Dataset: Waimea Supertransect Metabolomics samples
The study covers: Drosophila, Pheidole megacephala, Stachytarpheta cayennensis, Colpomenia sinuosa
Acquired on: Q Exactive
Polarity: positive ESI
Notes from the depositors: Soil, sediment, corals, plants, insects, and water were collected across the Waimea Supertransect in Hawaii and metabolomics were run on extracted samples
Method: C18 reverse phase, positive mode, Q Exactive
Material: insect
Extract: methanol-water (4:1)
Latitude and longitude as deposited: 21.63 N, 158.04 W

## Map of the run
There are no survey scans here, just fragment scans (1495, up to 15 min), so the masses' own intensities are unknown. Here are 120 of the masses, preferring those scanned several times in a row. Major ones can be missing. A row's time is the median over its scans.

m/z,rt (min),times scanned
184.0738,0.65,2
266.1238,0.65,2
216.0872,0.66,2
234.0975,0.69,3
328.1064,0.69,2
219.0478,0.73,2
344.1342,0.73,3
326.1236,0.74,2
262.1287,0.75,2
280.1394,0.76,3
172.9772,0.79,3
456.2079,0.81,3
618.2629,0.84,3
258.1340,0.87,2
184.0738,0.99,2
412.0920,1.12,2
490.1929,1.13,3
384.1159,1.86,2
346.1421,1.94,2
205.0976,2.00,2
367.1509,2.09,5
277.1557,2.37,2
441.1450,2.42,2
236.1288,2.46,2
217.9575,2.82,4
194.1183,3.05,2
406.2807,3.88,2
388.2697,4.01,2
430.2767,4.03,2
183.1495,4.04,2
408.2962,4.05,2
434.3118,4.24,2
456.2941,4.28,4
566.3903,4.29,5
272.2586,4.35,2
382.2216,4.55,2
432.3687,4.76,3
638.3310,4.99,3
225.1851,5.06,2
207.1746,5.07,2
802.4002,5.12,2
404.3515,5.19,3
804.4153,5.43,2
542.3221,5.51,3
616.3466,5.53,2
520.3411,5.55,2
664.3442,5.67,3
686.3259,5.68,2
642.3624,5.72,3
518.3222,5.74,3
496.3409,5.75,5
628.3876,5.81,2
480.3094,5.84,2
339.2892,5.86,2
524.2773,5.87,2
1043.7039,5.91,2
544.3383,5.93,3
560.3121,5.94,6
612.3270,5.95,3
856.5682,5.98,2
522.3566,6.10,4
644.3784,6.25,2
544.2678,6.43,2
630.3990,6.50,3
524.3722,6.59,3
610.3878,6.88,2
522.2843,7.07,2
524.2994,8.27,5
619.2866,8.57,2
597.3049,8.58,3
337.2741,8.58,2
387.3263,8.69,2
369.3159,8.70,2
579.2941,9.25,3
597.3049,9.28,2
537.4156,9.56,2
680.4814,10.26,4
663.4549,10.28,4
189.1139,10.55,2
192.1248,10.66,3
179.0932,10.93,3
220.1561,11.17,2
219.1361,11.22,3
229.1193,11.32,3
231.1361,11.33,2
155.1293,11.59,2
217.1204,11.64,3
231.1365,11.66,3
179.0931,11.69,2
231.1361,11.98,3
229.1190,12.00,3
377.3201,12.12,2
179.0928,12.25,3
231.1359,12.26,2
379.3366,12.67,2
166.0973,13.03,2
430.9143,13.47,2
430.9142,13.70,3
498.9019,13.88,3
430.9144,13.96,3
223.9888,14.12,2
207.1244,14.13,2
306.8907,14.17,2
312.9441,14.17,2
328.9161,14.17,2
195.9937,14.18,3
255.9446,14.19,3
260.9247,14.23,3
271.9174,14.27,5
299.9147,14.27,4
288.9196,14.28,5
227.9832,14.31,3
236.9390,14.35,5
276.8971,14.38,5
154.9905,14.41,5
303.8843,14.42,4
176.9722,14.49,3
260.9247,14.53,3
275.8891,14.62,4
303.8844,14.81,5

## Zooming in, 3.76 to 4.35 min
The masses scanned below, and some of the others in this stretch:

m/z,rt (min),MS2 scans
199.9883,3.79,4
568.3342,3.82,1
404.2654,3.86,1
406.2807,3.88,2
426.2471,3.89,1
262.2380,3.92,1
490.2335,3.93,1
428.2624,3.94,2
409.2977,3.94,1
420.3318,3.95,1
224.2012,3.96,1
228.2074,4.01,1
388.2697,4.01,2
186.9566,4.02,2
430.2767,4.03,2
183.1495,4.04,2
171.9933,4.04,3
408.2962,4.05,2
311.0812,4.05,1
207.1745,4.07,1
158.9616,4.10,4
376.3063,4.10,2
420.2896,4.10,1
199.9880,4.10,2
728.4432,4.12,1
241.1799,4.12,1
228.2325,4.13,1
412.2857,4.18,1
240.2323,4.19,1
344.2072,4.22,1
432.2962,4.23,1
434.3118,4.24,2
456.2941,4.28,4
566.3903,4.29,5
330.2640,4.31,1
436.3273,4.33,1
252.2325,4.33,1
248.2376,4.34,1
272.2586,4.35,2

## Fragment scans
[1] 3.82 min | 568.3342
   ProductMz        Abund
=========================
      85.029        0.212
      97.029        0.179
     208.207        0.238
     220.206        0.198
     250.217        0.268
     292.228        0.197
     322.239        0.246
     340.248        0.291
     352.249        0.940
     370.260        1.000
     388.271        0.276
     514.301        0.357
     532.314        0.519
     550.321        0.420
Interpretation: Likely formula C26H49NO12 ([M+H]+, ion C26H50NO12+). Confidence 0.87.
Possible structures for C26H49NO12 [M+H]+ (probability): CCCCCCCCCC=CC(O)C(N)C(O)C1OC(CO)C(OC2OC(CO)C(O)C(O)C2O)C(O)C1O (in silico), p=7%; CCCCCCCCCC=CC(O)C(CO)NCC1(O)OCC(O)C(OC2OC(CO)C(O)C(O)C2O)C1O (in silico), p=3%; none of these, p=90%
Peak assignments: 532.314 C26H46NO10+; 388.271 C20H38NO6+; 370.260 C20H36NO5+; 292.228 C18H30NO2+; 250.217 C16H28NO+; 220.206 C15H26N+; 208.207 C14H26N+; 97.029 C5H5O2+; 85.029 C4H5O2+

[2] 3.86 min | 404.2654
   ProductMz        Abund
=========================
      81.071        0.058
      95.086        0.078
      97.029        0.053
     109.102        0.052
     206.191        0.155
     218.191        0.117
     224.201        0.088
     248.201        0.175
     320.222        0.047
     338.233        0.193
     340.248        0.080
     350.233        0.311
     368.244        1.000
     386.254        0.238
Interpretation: Likely formula C20H37NO7 ([M+H]+, ion C20H38NO7+). Confidence 0.91.
Peak assignments: 386.254 C20H36NO6+; 368.244 C20H34NO5+; 350.233 C20H32NO4+; 338.233 C19H32NO4+; 320.222 C19H30NO3+; 218.191 C15H24N+; 206.191 C14H24N+; 109.102 C8H13+; 97.029 C5H5O2+; 95.086 C7H11+; 81.071 C6H9+

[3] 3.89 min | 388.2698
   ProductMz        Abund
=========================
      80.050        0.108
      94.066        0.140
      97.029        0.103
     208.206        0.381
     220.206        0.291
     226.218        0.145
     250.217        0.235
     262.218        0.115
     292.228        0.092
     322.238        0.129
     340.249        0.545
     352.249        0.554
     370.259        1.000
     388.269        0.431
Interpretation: Ion formula C20H38NO6+; adduct and structure open. Confidence 0.99.
Peak assignments: 388.269 C20H38NO6+ precursor; 370.259 C20H36NO5+; 352.249 C20H34NO4+; 340.249 C19H34NO4+; 322.238 C19H32NO3+; 292.228 C18H30NO2+; 262.218 C17H28NO+; 250.217 C16H28NO+; 226.218 C14H28NO+; 220.206 C15H26N+; 208.206 C14H26N+; 97.029 C5H5O2+; 94.066 C6H8N+; 80.050 C5H6N+

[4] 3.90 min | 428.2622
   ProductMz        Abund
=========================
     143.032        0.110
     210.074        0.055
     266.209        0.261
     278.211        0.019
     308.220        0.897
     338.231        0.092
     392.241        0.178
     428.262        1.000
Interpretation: Likely formula C20H39NO7 ([M+Na]+, ion C20H39NNaO7+). Confidence 0.97.
Peak assignments: 428.262 C20H39NNaO7+ precursor; 338.231 C17H33NNaO4+; 308.220 C16H31NNaO3+; 266.209 C14H29NNaO2+; 210.074 C8H13NNaO4+; 143.032 C4H8NaO4+

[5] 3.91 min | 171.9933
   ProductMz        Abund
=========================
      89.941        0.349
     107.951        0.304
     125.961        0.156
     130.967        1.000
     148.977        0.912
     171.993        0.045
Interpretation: Reads as inorganic or metal-containing ion. Confidence 0.80.

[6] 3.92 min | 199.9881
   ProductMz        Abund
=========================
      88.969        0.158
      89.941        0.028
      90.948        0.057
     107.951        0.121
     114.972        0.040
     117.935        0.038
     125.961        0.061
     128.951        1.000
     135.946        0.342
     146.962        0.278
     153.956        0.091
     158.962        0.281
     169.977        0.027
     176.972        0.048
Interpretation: Reads as inorganic or metal-containing ion. Confidence 0.80.

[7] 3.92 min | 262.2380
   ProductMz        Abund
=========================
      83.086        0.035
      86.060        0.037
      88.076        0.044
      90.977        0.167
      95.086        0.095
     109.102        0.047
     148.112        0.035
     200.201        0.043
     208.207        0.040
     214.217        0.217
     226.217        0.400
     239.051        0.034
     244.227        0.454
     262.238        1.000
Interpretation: Likely formula C14H31NO3 ([M+H]+, ion C14H32NO3+). Confidence 0.92.
Peak assignments: 262.238 C14H32NO3+ precursor; 226.217 C14H28NO+; 214.217 C13H28NO+; 208.207 C14H26N+; 200.201 C12H26NO+; 109.102 C8H13+; 95.086 C7H11+; 88.076 C4H10NO+; 86.060 C4H8NO+; 83.086 C6H11+

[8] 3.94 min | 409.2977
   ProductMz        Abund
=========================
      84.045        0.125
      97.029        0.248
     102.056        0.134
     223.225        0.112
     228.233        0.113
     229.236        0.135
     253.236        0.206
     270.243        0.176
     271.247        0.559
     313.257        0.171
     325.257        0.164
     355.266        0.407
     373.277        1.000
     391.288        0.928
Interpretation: Losses from the precursor: H2O to 391.288, 2 H2O to 373.277. Fragments with one fitting formula: 102.056 C4H8NO2+, 97.029 C5H5O2+, 84.045 C4H6NO+. No formula scored well. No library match.

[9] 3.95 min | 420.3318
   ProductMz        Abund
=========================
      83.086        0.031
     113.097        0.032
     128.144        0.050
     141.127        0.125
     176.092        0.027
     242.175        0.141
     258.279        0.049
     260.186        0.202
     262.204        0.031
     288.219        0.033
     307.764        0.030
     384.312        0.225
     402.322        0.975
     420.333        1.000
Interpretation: Best ion formula, uncertain: C22H46NO6+. Confidence 0.58.
Peak assignments: 420.333 C22H46NO6+ precursor; 402.322 C22H44NO5+; 384.312 C22H42NO4+; 141.127 C9H17O+; 128.144 C8H18N+

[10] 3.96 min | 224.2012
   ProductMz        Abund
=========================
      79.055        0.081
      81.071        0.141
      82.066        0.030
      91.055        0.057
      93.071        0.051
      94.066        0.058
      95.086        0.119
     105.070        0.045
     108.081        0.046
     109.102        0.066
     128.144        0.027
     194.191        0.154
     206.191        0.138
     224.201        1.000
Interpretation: Ion formula C14H26NO+; adduct and structure open. Confidence 0.97.
Peak assignments: 224.201 C14H26NO+ precursor; 206.191 C14H24N+; 194.191 C13H24N+; 128.144 C8H18N+; 109.102 C8H13+; 108.081 C7H10N+; 105.070 C8H9+; 95.086 C7H11+; 94.066 C6H8N+; 93.071 C7H9+; 91.055 C7H7+; 82.066 C5H8N+; 81.071 C6H9+; 79.055 C6H7+

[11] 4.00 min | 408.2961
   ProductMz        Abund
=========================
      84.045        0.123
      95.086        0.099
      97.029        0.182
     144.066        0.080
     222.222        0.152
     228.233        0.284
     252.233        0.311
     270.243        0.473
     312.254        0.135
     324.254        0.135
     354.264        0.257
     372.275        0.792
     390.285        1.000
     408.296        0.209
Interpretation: Likely formula C20H41NO7 ([M+H]+, ion C20H42NO7+). Confidence 0.99.
Possible structures for C20H41NO7 [M+H]+ (probability): CCCCCCCCCCCC(O)C(CO)NC(C=O)C(O)C(O)C(O)CO (in silico), p=10%; none of these, p=90%
Peak assignments: 408.296 C20H42NO7+ precursor; 390.285 C20H40NO6+; 372.275 C20H38NO5+; 354.264 C20H36NO4+; 324.254 C19H34NO3+; 312.254 C18H34NO3+; 270.243 C16H32NO2+; 228.233 C14H30NO+; 222.222 C15H28N+; 144.066 C6H10NO3+; 97.029 C5H5O2+; 95.086 C7H11+; 84.045 C4H6NO+

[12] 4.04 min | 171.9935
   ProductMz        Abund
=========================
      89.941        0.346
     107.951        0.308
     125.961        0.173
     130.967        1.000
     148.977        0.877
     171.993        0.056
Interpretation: Reads as inorganic or metal-containing ion. Confidence 0.80.

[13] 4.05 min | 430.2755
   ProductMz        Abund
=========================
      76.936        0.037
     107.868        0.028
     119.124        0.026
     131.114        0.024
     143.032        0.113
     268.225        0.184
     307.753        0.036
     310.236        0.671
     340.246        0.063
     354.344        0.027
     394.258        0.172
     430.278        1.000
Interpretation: Comes out with scan 11, and together they fit one molecule, C20H41NO7, as [M+H]+ there and [M+Na]+ here. That would make the ion C20H41NNaO7+.
Peak assignments: 430.278 C20H41NNaO7+ precursor; 340.246 C17H35NNaO4+; 310.236 C16H33NNaO3+; 268.225 C14H31NNaO2+; 143.032 C4H8NaO4+

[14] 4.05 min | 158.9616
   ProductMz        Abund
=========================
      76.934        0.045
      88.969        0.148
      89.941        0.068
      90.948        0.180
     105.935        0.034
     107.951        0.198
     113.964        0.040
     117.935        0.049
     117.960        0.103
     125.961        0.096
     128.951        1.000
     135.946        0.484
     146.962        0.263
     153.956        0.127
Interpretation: Reads as salt cluster ion. Confidence 0.80.

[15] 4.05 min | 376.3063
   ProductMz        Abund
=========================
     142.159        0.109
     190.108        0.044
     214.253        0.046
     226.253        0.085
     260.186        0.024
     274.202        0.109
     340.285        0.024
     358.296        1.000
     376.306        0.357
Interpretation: Ion formula C20H42NO5+; adduct and structure open. Confidence 1.00. Class: Organooxygen compounds.
Peak assignments: 376.306 C20H42NO5+ precursor; 358.296 C20H40NO4+; 274.202 C14H28NO4+; 226.253 C15H32N+; 214.253 C14H32N+; 190.108 C8H16NO4+; 142.159 C9H20N+

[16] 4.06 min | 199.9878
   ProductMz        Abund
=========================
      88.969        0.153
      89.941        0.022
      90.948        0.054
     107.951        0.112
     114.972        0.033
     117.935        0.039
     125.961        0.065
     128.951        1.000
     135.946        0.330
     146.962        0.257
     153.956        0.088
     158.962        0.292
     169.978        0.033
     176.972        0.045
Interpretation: Reads as inorganic or metal-containing ion. Confidence 0.80.

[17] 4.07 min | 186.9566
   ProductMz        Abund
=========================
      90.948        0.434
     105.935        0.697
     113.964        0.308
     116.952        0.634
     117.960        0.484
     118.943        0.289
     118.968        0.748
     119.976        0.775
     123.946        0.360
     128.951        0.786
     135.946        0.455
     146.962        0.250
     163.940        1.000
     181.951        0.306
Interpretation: Reads as inorganic or metal-containing ion. Confidence 0.80.

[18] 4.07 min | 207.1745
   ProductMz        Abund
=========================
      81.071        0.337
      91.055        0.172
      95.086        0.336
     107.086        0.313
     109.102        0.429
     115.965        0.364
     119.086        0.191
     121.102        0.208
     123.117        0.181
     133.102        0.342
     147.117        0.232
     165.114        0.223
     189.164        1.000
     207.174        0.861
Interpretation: Ion formula C14H23O+; adduct and structure open. Confidence 1.00.
Peak assignments: 207.174 C14H23O+ precursor; 189.164 C14H21+; 147.117 C11H15+; 133.102 C10H13+; 123.117 C9H15+; 121.102 C9H13+; 119.086 C9H11+; 109.102 C8H13+; 107.086 C8H11+; 95.086 C7H11+; 91.055 C7H7+; 81.071 C6H9+

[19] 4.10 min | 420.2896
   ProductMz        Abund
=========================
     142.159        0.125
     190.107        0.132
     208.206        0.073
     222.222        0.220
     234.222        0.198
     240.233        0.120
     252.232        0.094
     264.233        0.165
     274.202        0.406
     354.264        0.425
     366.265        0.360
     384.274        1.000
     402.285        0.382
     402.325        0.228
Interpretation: Fragments with one fitting formula: 142.159 C9H20N+. No formula scored well. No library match.

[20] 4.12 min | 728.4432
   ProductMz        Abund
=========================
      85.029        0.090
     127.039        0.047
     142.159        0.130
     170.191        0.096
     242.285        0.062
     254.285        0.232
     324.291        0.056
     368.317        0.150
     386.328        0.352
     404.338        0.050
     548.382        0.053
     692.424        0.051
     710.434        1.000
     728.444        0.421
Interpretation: Losses from the precursor: H2O to 710.434. Ranked ion formulas (unconfirmed): C34H66NO15+, score 0.85. The first would be C34H65NO15 as [M+H]+. Assuming C34H66NO15+: fragment formulas: 710.434 C34H64NO14+, 692.424 C34H62NO13+, 548.382 C28H54NO9+, 404.338 C22H46NO5+, 386.328 C22H44NO4+, 368.317 C22H42NO3+, 324.291 C20H38NO2+, 254.285 C17H36N+, 242.285 C16H36N+, 170.191 C11H24N+, 142.159 C9H20N+, 127.039 C6H7O3+, 85.029 C4H5O2+. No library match.

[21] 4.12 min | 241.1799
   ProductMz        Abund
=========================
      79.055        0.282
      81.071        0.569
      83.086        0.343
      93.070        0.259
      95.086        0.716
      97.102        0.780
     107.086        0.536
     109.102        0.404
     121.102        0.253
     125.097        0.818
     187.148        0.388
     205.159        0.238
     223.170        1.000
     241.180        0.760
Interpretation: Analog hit: FA 18:2;O | [M+H]+ | delta -56.0626 | -C4H8. So [M+H]+ of C14H24O3. The scaffold is a hypothesis.
Peak assignments: 241.180 C14H25O3+ precursor; 223.170 C14H23O2+; 205.159 C14H21O+; 187.148 C14H19+; 125.097 C8H13O+; 121.102 C9H13+; 109.102 C8H13+; 107.086 C8H11+; 97.102 C7H13+; 95.086 C7H11+; 93.070 C7H9+; 83.086 C6H11+; 81.071 C6H9+; 79.055 C6H7+

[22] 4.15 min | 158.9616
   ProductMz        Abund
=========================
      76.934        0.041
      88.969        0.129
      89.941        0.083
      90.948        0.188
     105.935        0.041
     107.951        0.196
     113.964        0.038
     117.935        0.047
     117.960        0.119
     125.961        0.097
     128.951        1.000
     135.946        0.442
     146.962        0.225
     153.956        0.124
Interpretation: Reads as salt cluster ion. Confidence 0.80.

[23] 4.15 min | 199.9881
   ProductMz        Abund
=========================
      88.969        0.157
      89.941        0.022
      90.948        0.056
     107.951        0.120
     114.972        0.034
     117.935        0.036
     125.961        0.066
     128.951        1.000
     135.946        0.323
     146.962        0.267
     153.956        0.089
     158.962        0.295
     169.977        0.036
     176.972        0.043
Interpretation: Reads as inorganic or metal-containing ion. Confidence 0.80.

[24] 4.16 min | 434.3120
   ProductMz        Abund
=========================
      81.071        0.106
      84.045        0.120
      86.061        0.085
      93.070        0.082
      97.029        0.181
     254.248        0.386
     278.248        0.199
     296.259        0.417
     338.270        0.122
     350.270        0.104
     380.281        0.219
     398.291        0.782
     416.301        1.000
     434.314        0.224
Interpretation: Likely formula C22H43NO7 ([M+H]+, ion C22H44NO7+). Confidence 0.92.
Peak assignments: 434.314 C22H44NO7+ precursor; 416.301 C22H42NO6+; 398.291 C22H40NO5+; 380.281 C22H38NO4+; 350.270 C21H36NO3+; 338.270 C20H36NO3+; 296.259 C18H34NO2+; 254.248 C16H32NO+; 97.029 C5H5O2+; 93.070 C7H9+; 86.061 C4H8NO+; 84.045 C4H6NO+; 81.071 C6H9+

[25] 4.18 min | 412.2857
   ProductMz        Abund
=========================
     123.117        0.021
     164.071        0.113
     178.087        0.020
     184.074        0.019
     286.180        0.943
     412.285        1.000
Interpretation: Ion formula C26H38NO3+; adduct and structure open. Confidence 0.93.
Possible structures for C26H37NO3 [M+H]+ (probability): O=C(C=CN(CCC(=O)C1CCCCC1)CCc1ccc(O)cc1)C1CCCCC1, p=15%; none of these, p=85%
Peak assignments: 412.285 C26H38NO3+ precursor; 286.180 C18H24NO2+; 164.071 C9H10NO2+

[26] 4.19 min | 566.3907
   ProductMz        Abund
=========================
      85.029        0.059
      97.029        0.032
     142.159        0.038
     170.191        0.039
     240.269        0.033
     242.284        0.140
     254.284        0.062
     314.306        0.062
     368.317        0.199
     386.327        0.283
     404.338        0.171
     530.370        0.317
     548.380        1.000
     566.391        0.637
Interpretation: Likely formula C28H55NO10 ([M+H]+, ion C28H56NO10+). Confidence 0.95.
Peak assignments: 566.391 C28H56NO10+ precursor; 548.380 C28H54NO9+; 530.370 C28H52NO8+; 404.338 C22H46NO5+; 386.327 C22H44NO4+; 368.317 C22H42NO3+; 314.306 C19H40NO2+; 254.284 C17H36N+; 242.284 C16H36N+; 85.029 C4H5O2+

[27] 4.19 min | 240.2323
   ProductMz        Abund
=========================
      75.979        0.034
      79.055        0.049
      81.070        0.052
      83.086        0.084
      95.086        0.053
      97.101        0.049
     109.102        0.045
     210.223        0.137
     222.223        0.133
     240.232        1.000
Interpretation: Ion formula C15H30NO+; adduct and structure open. Confidence 1.00.
Peak assignments: 240.232 C15H30NO+ precursor; 222.223 C15H28N+; 210.223 C14H28N+; 109.102 C8H13+; 97.101 C7H13+; 95.086 C7H11+; 83.086 C6H11+; 81.070 C6H9+; 79.055 C6H7+

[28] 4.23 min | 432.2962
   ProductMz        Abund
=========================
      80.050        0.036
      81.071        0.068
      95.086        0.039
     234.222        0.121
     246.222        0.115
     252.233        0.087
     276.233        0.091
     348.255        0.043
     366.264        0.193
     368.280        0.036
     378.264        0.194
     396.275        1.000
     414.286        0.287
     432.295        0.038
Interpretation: Likely formula C22H41NO7 ([M+H]+, ion C22H42NO7+). Confidence 0.86.
Peak assignments: 432.295 C22H42NO7+ precursor; 414.286 C22H40NO6+; 396.275 C22H38NO5+; 378.264 C22H36NO4+; 348.255 C21H34NO3+; 252.233 C16H30NO+; 234.222 C16H28N+; 81.071 C6H9+

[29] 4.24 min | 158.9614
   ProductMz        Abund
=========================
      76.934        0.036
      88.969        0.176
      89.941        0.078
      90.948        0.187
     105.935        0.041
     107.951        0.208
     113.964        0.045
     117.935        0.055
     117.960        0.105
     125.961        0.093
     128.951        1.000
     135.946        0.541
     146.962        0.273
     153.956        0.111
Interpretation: Reads as salt cluster ion. Confidence 0.80.

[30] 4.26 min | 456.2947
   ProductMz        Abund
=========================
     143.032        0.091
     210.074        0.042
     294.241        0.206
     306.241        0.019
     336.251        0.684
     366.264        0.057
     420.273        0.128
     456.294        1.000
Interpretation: Comes out with scan 24, and together they fit one molecule, C22H43NO7, as [M+H]+ there and [M+Na]+ here. So this ion is probably C22H43NNaO7+.
Peak assignments: 456.294 C22H43NNaO7+ precursor; 366.264 C19H37NNaO4+; 294.241 C16H33NNaO2+; 210.074 C8H13NNaO4+; 143.032 C4H8NaO4+

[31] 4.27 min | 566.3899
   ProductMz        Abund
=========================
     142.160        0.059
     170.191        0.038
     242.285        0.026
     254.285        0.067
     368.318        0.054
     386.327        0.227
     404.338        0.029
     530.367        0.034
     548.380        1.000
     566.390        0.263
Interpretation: Likely formula C28H55NO10 ([M+H]+, ion C28H56NO10+). Confidence 0.96.
Peak assignments: 566.390 C28H56NO10+ precursor; 548.380 C28H54NO9+; 386.327 C22H44NO4+; 368.318 C22H42NO3+; 254.285 C17H36N+; 142.160 C9H20N+

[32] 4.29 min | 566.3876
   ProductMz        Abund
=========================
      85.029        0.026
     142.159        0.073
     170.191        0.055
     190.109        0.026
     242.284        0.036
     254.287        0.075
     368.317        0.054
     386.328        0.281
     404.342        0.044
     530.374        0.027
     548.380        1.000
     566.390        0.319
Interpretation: Likely formula C28H55NO10 ([M+H]+, ion C28H56NO10+). Confidence 0.96. Class: Organooxygen compounds.
Peak assignments: 566.390 C28H56NO10+ precursor; 548.380 C28H54NO9+; 386.328 C22H44NO4+; 368.317 C22H42NO3+; 254.287 C17H36N+; 170.191 C11H24N+; 142.159 C9H20N+

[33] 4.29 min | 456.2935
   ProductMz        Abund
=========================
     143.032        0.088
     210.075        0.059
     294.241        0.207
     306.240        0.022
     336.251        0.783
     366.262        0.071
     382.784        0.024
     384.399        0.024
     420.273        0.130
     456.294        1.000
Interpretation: Appears at about the same time as scan 24, and the two masses fit one molecule, C22H43NO7, as [M+H]+ there and [M+Na]+ here. The ion is then C22H43NNaO7+.
Peak assignments: 456.294 C22H43NNaO7+ precursor; 336.251 C18H35NNaO3+; 294.241 C16H33NNaO2+; 210.075 C8H13NNaO4+; 143.032 C4H8NaO4+

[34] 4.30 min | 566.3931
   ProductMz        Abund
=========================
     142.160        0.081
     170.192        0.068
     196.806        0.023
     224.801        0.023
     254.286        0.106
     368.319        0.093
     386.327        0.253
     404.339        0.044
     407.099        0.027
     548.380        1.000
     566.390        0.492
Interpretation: Likely formula C28H55NO10 ([M+H]+, ion C28H56NO10+). Confidence 0.96.
Peak assignments: 566.390 C28H56NO10+ precursor; 548.380 C28H54NO9+; 404.339 C22H46NO5+; 368.319 C22H42NO3+; 254.286 C17H36N+; 170.192 C11H24N+; 142.160 C9H20N+

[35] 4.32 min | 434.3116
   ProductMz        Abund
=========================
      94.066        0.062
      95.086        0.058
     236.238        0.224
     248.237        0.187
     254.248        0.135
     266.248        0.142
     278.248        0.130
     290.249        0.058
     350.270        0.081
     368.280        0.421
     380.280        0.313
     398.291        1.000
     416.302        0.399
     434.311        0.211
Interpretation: Likely formula C22H43NO7 ([M+H]+, ion C22H44NO7+). Confidence 0.96.
Peak assignments: 434.311 C22H44NO7+ precursor; 416.302 C22H42NO6+; 398.291 C22H40NO5+; 380.280 C22H38NO4+; 368.280 C21H38NO4+; 350.270 C21H36NO3+; 290.249 C19H32NO+; 266.248 C17H32NO+; 254.248 C16H32NO+; 236.238 C16H30N+; 95.086 C7H11+; 94.066 C6H8N+

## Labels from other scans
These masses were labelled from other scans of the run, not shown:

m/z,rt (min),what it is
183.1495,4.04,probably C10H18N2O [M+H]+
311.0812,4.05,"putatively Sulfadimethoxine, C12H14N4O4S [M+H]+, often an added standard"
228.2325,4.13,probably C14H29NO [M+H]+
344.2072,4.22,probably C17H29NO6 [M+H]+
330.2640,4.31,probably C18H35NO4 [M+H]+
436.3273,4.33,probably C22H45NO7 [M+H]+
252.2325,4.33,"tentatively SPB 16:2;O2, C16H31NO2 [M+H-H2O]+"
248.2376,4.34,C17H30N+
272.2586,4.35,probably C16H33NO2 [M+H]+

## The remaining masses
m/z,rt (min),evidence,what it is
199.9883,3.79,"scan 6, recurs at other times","probably an inorganic or metal-containing ion (perhaps background, or a peak's tail)"
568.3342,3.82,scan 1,probably C26H49NO12 [M+H]+
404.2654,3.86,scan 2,probably C20H37NO7 [M+H]+
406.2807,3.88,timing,probably [M+H]+ of the molecule that gives 428.2624 (C20H39NO7)
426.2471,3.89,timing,probably [M+Na]+ of the molecule that gives 404.2654 (C20H37NO7)
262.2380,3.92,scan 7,probably C14H31NO3 [M+H]+
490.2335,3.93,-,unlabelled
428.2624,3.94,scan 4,probably C20H39NO7 [M+Na]+
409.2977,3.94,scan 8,unlabelled
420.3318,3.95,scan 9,tentatively C22H46NO6+
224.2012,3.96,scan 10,C14H26NO+
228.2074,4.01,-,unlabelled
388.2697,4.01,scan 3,C20H38NO6+
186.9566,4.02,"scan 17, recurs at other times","probably an inorganic or metal-containing ion (perhaps background, or a peak's tail)"
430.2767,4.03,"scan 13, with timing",probably [M+Na]+ of the molecule that gives 408.2962 (C20H41NO7)
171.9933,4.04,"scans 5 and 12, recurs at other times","probably an inorganic or metal-containing ion (perhaps background, or a peak's tail)"
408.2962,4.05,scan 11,probably C20H41NO7 [M+H]+
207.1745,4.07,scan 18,C14H23O+
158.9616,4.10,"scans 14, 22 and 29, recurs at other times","probably a salt cluster ion (perhaps background, or a peak's tail)"
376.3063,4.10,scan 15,C20H42NO5+
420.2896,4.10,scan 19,unlabelled
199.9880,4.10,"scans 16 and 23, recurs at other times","probably an inorganic or metal-containing ion (perhaps background, or a peak's tail)"
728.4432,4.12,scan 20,unlabelled
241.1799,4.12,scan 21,probably C14H24O3 [M+H]+
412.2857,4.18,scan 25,C26H38NO3+
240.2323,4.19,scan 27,C15H30NO+
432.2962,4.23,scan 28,probably C22H41NO7 [M+H]+
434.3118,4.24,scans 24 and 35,probably C22H43NO7 [M+H]+
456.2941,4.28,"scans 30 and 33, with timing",probably [M+Na]+ of the molecule that gives 434.3118 (C22H43NO7)
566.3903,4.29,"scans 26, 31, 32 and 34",probably C28H55NO10 [M+H]+

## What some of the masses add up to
- At 3.86 min, 2 masses probably come from one molecule, C20H37NO7: 404.2654 [M+H]+ and 426.2471 [M+Na]+.
- At 3.94 min, 2 masses probably come from one molecule, C20H39NO7: 428.2624 [M+Na]+ and 406.2807 [M+H]+.
- At 4.05 min, 2 masses probably come from one molecule, C20H41NO7: 408.2962 [M+H]+ and 430.2767 [M+Na]+.
- At 4.24 min, 2 masses probably come from one molecule, C22H43NO7: 434.3118 [M+H]+ and 456.2941 [M+Na]+.